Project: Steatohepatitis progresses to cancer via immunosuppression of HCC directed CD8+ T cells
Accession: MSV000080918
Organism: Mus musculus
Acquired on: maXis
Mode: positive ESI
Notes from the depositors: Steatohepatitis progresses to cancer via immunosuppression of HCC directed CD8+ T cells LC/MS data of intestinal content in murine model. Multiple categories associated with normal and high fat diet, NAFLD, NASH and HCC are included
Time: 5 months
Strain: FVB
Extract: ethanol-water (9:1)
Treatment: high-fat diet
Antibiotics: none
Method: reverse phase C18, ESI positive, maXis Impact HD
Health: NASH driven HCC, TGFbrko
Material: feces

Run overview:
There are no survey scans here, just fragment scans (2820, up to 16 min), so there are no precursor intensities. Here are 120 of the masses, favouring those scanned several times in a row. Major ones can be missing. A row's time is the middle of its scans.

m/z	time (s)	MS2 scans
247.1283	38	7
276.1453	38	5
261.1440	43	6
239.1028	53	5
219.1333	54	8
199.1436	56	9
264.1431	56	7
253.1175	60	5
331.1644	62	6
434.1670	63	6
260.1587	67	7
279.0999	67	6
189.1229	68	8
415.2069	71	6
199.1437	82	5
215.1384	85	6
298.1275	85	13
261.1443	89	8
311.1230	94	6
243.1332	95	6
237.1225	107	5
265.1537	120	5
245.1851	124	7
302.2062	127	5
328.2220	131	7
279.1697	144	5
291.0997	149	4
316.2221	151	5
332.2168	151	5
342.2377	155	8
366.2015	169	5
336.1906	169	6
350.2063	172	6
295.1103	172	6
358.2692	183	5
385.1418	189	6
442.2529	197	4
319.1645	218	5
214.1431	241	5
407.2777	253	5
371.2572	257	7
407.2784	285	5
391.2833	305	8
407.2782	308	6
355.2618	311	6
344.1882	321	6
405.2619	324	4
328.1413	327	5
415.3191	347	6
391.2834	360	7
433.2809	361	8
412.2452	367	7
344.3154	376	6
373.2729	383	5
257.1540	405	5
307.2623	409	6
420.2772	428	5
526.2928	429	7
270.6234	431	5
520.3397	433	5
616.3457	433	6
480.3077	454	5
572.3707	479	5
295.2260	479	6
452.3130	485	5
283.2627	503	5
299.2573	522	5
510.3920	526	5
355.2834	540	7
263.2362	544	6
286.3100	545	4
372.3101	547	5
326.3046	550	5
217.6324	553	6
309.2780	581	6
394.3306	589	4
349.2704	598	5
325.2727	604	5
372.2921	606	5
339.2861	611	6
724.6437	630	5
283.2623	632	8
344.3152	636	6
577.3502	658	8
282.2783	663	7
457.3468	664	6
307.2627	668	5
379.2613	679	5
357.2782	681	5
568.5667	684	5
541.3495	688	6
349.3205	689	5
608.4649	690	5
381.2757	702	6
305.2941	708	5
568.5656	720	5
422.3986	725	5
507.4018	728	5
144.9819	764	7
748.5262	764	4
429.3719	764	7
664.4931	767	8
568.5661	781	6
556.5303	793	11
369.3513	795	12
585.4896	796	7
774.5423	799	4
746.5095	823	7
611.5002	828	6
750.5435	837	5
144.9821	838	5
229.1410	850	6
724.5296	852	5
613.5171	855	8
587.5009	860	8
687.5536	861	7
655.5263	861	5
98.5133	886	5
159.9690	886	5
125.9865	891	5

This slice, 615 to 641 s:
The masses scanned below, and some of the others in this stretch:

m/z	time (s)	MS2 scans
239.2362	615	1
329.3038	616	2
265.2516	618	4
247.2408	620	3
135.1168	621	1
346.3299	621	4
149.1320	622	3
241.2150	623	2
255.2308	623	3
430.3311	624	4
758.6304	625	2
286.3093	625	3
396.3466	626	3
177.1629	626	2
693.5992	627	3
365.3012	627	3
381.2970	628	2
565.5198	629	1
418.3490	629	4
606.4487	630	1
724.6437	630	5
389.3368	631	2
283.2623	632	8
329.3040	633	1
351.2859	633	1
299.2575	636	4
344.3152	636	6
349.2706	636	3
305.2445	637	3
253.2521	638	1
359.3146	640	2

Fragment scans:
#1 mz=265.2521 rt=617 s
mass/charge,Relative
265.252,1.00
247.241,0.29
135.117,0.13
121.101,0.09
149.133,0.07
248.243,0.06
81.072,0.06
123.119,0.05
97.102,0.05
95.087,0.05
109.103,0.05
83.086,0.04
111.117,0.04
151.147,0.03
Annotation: Composition C18H33O+; not identified further. A better scan would help confirm this.

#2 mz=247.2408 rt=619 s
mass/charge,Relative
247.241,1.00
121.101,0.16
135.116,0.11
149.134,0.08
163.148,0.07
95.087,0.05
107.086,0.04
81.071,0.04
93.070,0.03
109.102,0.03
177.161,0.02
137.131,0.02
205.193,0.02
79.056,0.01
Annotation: Ion formula probably C18H31+. A better scan would help confirm this. (p = 0.89).
Peak assignments: 93.070: C7H9+; 107.086: C8H11+; 109.102: C8H13+; 121.101: C9H13+; 149.134: C11H17+; 163.148: C12H19+; 247.241: C18H31+ (precursor)

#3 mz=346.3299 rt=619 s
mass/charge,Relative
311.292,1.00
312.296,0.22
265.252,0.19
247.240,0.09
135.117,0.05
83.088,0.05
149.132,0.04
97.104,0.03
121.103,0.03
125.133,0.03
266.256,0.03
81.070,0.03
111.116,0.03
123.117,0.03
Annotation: Ion formula probably C20H44NO3+. Another ion of the same compound would help confirm this.

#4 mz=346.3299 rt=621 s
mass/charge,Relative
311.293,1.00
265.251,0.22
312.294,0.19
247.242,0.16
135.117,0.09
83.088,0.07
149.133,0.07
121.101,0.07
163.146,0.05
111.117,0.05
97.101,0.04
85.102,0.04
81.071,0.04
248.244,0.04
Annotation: Likely formula C20H40O3 ([M+NH4]+, ion C20H44NO3+). (p = 0.98).
Candidates for C20H40O3 [M+NH4]+, with the chance of each: ethyl 12-hydroxyoctadecanoate, CCCCCCC(O)CCCCCCCCCCC(=O)OCC: 0.13; ethyl 9-hydroxyoctadecanoate, CCCCCCCCCC(O)CCCCCCCC(=O)OCC: 0.10; ethyl 7-hydroxyoctadecanoate, CCCCCCCCCCCC(O)CCCCCC(=O)OCC: 0.06; CCCCCCCCCCC(O)CCCCCCC(=O)OCC (in silico): 0.04; ethyl 10-hydroxyoctadecanoate, CCCCCCCCC(O)CCCCCCCCC(=O)OCC: 0.04; something else: 0.63
Peak assignments: 97.101: C7H13+; 111.117: C8H15+; 121.101: C9H13+; 135.117: C10H15+; 149.133: C11H17+; 247.242: C18H31+; 311.293: C20H39O2+

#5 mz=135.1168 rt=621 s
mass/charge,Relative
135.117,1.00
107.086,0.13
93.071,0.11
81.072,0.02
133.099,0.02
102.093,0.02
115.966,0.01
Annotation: Composition C10H15+; not identified further. (p = 1.00).
Peak assignments: 93.071: C7H9+; 107.086: C8H11+; 135.117: C10H15+ (precursor)

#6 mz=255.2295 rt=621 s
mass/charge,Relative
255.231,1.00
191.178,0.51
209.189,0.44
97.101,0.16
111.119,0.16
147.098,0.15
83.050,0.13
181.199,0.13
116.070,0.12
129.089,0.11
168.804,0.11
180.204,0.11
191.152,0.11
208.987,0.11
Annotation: Neutral losses: C2H6O to 209.189. Low-mass fragments fit 97.101 C7H13+. No confident formula. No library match.

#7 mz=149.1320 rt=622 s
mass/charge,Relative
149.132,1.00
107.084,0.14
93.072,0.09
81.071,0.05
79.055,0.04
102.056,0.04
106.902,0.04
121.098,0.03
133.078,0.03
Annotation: Composition C11H17+; not identified further. Possibly formed in the source.

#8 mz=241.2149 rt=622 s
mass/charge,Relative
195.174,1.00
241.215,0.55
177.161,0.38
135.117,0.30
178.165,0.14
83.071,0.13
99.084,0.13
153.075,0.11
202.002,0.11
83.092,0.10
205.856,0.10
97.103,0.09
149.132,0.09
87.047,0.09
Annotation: Neutral losses: C2H6O to 195.174. No confident formula. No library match.

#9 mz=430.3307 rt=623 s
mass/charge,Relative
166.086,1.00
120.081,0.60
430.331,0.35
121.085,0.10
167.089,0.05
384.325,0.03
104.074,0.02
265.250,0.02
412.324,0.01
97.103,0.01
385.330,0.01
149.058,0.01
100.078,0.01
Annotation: Likely formula C27H43NO3 ([M+H]+, ion C27H44NO3+). (p = 0.98).
Peak assignments: 120.081: C8H10N+; 166.086: C9H12NO2+

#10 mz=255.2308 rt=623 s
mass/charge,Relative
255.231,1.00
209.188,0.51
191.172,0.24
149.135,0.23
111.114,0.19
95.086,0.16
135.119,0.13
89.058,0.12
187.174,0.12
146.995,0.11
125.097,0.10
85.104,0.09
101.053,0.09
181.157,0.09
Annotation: Ion formula probably C16H31O2+. Much of the strong signal is not assigned to this ion.

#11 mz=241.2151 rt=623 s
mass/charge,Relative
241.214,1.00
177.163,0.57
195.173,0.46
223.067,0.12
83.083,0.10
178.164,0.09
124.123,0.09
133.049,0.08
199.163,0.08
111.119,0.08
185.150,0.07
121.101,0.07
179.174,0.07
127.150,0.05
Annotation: Neutral losses: C2H6O to 195.173. No confident formula. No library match.

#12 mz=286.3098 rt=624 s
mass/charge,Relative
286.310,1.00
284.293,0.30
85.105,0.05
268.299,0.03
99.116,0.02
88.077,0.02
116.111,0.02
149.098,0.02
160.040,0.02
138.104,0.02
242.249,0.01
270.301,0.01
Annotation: Composition C18H40NO+; not identified further. A better scan would help confirm this.

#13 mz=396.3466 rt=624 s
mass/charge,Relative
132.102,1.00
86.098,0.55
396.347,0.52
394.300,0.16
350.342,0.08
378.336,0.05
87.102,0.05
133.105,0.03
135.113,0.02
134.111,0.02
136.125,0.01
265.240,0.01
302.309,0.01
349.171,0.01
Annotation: Tentatively the lipid FA 18:1 amide of leucine (C24H45NO3, [M+H]+). A better scan would help confirm this. (p = 0.60).
Peak assignments: 132.102: C6H14NO2+; 350.342: C23H44NO+; 378.336: C24H44NO2+; 396.347: C24H46NO3+ (precursor)

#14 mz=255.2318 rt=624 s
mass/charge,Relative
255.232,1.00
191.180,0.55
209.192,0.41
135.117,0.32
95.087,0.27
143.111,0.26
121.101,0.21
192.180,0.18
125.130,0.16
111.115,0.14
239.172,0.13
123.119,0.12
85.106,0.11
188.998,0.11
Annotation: Ion formula probably C16H31O2+. A better scan would help confirm this.

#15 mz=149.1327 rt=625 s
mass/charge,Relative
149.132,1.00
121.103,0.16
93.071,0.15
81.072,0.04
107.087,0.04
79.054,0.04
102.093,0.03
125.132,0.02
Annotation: Ion formula probably C11H17+. Possibly formed in the source.

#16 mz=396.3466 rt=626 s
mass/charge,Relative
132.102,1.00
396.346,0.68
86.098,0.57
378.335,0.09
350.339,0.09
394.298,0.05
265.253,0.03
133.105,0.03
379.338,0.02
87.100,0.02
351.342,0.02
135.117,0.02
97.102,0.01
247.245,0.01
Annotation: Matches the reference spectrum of FA 18:1 amide of leucine: C24H45NO3, ion [M+H]+. The chain is known only by its carbons and double bonds.
Peak assignments: 132.102: C6H14NO2+; 396.346: C24H46NO3+ (precursor)

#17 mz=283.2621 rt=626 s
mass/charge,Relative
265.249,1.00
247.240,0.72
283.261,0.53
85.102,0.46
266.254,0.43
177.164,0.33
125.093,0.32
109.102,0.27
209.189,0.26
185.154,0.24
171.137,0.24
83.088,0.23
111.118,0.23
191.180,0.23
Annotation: Low-mass fragments fit 111.118 C8H15+, 109.102 C8H13+, 85.102 C6H13+. No confident formula. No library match.

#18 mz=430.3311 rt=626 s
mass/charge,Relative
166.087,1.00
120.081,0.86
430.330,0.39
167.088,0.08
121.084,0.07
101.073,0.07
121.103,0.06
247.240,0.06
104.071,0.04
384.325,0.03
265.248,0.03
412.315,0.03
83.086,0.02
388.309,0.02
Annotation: Composition C27H44NO3+; not identified further. A better scan would help confirm this. (p = 0.96).
Peak assignments: 104.071: C4H10NO2+; 120.081: C8H10N+; 166.087: C9H12NO2+; 430.330: C27H44NO3+ (precursor)

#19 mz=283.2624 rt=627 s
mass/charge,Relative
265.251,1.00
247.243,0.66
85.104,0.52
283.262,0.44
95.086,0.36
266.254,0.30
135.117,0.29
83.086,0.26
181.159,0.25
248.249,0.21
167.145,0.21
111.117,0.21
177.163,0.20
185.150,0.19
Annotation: Composition C18H35O2+; not identified further. A better scan would help confirm this.

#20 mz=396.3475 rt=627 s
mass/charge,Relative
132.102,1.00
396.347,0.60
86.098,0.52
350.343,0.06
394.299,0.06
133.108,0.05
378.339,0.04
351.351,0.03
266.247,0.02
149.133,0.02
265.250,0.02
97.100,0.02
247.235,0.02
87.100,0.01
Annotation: Composition C24H46NO3+; not identified further. (p = 0.96). Likely class: Carboxylic acids and derivatives. A better scan would help confirm this.
Peak assignments: 132.102: C6H14NO2+; 350.343: C23H44NO+; 378.339: C24H44NO2+; 396.347: C24H46NO3+ (precursor)

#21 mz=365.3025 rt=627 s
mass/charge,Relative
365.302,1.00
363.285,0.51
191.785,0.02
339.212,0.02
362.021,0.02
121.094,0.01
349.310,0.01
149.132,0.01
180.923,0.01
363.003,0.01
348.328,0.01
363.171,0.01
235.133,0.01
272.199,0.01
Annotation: Composition C21H42NaO3+; not identified further. Another ion of the same compound would help confirm this.

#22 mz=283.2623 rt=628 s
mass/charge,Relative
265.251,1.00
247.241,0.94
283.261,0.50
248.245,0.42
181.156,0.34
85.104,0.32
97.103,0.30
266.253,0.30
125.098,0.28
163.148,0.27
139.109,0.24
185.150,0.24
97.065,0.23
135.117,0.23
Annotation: Low-mass fragments fit 97.065 C6H9O+. No confident formula. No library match.

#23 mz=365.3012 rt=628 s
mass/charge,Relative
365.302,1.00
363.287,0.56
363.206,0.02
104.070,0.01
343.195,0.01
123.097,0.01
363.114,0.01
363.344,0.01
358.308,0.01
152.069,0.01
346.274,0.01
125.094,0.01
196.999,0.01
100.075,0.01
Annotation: Composition C21H42NaO3+; not identified further. Another ion of the same compound would help confirm this.

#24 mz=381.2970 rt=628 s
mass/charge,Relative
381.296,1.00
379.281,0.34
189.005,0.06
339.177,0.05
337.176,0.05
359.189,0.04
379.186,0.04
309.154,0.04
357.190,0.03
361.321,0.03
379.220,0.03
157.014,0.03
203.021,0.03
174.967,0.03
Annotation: Ion formula probably C21H42NaO4+. A better scan would help confirm this.

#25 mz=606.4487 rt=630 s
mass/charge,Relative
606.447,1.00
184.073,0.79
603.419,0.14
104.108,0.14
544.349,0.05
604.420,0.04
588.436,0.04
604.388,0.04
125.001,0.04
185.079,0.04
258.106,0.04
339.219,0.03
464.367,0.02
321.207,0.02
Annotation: LPC 24:1, C32H64NO7P, [M+H]+; lysophosphatidylcholine by its class-specific fragments. Double-bond position and branching are not determined.
Peak assignments: 104.108: C5H14NO+; 184.073: C5H15NO4P+; 606.447: C32H65NO7P+ (precursor)

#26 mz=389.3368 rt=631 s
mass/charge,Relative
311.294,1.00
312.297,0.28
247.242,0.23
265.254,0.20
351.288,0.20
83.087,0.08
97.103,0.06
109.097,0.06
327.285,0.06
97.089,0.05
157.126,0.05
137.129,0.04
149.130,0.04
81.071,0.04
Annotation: Formula candidates: C21H45N2O4+, score 0.34. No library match.

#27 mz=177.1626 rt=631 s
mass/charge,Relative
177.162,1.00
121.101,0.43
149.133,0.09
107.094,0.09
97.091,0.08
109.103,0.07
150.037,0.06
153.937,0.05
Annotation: Neutral losses: C2H4 to 149.133, C4H8 to 121.101. Low-mass fragments fit 149.133 C11H17+, 121.101 C9H13+. Formula candidates: C13H21+, score 0.18. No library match.

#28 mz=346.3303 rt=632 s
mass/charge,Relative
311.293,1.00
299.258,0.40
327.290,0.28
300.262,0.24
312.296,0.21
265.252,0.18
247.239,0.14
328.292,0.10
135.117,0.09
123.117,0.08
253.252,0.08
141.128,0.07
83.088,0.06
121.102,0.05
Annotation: Ion formula probably C20H44NO3+. Much of the strong signal is not assigned to this ion.

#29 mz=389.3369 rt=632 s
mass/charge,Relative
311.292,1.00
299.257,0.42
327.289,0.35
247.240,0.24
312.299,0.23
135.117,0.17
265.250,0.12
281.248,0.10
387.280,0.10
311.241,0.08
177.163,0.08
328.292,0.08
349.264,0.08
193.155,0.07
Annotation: Neutral losses: C6H6 to 311.292. Low-mass fragments fit 135.117 C10H15+. No confident formula. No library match.

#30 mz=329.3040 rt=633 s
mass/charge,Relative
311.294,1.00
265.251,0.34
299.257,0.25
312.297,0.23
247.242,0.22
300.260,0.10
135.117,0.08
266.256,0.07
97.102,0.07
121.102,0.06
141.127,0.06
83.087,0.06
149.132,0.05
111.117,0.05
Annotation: Likely formula C20H40O3 ([M+H]+, ion C20H41O3+). (p = 0.98).
Candidates for C20H40O3 [M+H]+, with the chance of each: ethyl 12-hydroxyoctadecanoate, CCCCCCC(O)CCCCCCCCCCC(=O)OCC: 0.09; ethyl 10-hydroxyoctadecanoate, CCCCCCCCC(O)CCCCCCCCC(=O)OCC: 0.07; ethyl 9-hydroxyoctadecanoate, CCCCCCCCCC(O)CCCCCCCC(=O)OCC: 0.06; something else: 0.78
Peak assignments: 97.102: C7H13+; 111.117: C8H15+; 121.102: C9H13+; 135.117: C10H15+; 141.127: C9H17O+; 149.132: C11H17+; 247.242: C18H31+; 299.257: C18H35O3+; 311.294: C20H39O2+

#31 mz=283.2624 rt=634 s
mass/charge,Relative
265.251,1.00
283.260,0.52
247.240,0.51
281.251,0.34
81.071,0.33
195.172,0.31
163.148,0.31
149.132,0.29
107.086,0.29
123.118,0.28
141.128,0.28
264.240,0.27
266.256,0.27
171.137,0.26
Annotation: Low-mass fragments fit 141.128 C9H17O+, 123.118 C9H15+. No confident formula. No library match.

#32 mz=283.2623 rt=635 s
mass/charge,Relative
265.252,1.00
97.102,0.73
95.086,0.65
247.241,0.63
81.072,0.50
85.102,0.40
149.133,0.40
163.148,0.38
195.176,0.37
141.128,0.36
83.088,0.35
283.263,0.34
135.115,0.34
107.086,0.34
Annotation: Composition C18H35O2+; not identified further. A better scan would help confirm this.

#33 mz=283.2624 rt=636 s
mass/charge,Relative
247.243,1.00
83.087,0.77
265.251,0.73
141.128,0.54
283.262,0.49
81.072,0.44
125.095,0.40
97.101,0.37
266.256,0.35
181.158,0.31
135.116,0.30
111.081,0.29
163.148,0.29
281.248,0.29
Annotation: Composition C18H35O2+; not identified further. A better scan would help confirm this.

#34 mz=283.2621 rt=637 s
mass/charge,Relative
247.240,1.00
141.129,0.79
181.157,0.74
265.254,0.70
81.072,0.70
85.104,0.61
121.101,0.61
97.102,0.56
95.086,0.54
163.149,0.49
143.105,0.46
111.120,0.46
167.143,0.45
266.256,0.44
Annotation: Composition C18H35O2+; not identified further.

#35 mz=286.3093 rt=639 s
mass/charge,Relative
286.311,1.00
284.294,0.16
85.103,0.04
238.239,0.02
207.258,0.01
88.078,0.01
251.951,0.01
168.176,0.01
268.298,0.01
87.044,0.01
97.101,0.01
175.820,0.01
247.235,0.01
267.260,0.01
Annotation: Ion formula probably C18H40NO+. A better scan would help confirm this.

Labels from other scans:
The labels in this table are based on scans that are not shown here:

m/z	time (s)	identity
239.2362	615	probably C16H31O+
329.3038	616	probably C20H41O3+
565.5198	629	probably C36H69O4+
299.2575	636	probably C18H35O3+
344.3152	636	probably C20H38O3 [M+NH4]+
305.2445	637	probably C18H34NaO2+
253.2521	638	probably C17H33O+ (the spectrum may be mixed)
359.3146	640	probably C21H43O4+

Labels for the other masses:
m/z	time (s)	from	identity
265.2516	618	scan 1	probably C18H33O+
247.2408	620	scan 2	tentatively C18H31+
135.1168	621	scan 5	C10H15+
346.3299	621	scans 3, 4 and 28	probably C20H40O3 [M+NH4]+
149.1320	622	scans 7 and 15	probably C11H17+
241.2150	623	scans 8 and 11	unlabelled
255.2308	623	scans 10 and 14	tentatively C16H31O2+ (the spectrum may be mixed)
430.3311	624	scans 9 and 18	probably C27H43NO3 [M+H]+
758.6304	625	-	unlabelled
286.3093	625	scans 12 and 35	probably C18H40NO+
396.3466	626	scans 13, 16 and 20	putatively FA 18:1 amide of leucine, C24H45NO3 [M+H]+
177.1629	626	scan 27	unlabelled
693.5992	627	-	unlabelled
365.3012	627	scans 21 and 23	probably C21H42NaO3+
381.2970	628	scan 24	tentatively C21H42NaO4+
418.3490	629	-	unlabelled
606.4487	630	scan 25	LPC 24:1, C32H64NO7P [M+H]+
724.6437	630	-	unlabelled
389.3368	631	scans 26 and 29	unlabelled
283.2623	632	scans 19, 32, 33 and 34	probably C18H35O2+
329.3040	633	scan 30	probably C20H40O3 [M+H]+
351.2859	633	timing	probably [M+Na]+ of the molecule that gives 329.3040 (C20H40O3)
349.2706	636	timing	probably [M+Na]+ of the molecule that gives 344.3152 (C20H38O3)

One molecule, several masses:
- At 633 s, 2 masses probably come from one molecule, C20H40O3: 329.3040 [M+H]+ and 351.2859 [M+Na]+.
- At 636 s, 2 masses probably come from one molecule, C20H38O3: 344.3152 [M+NH4]+ and 349.2706 [M+Na]+.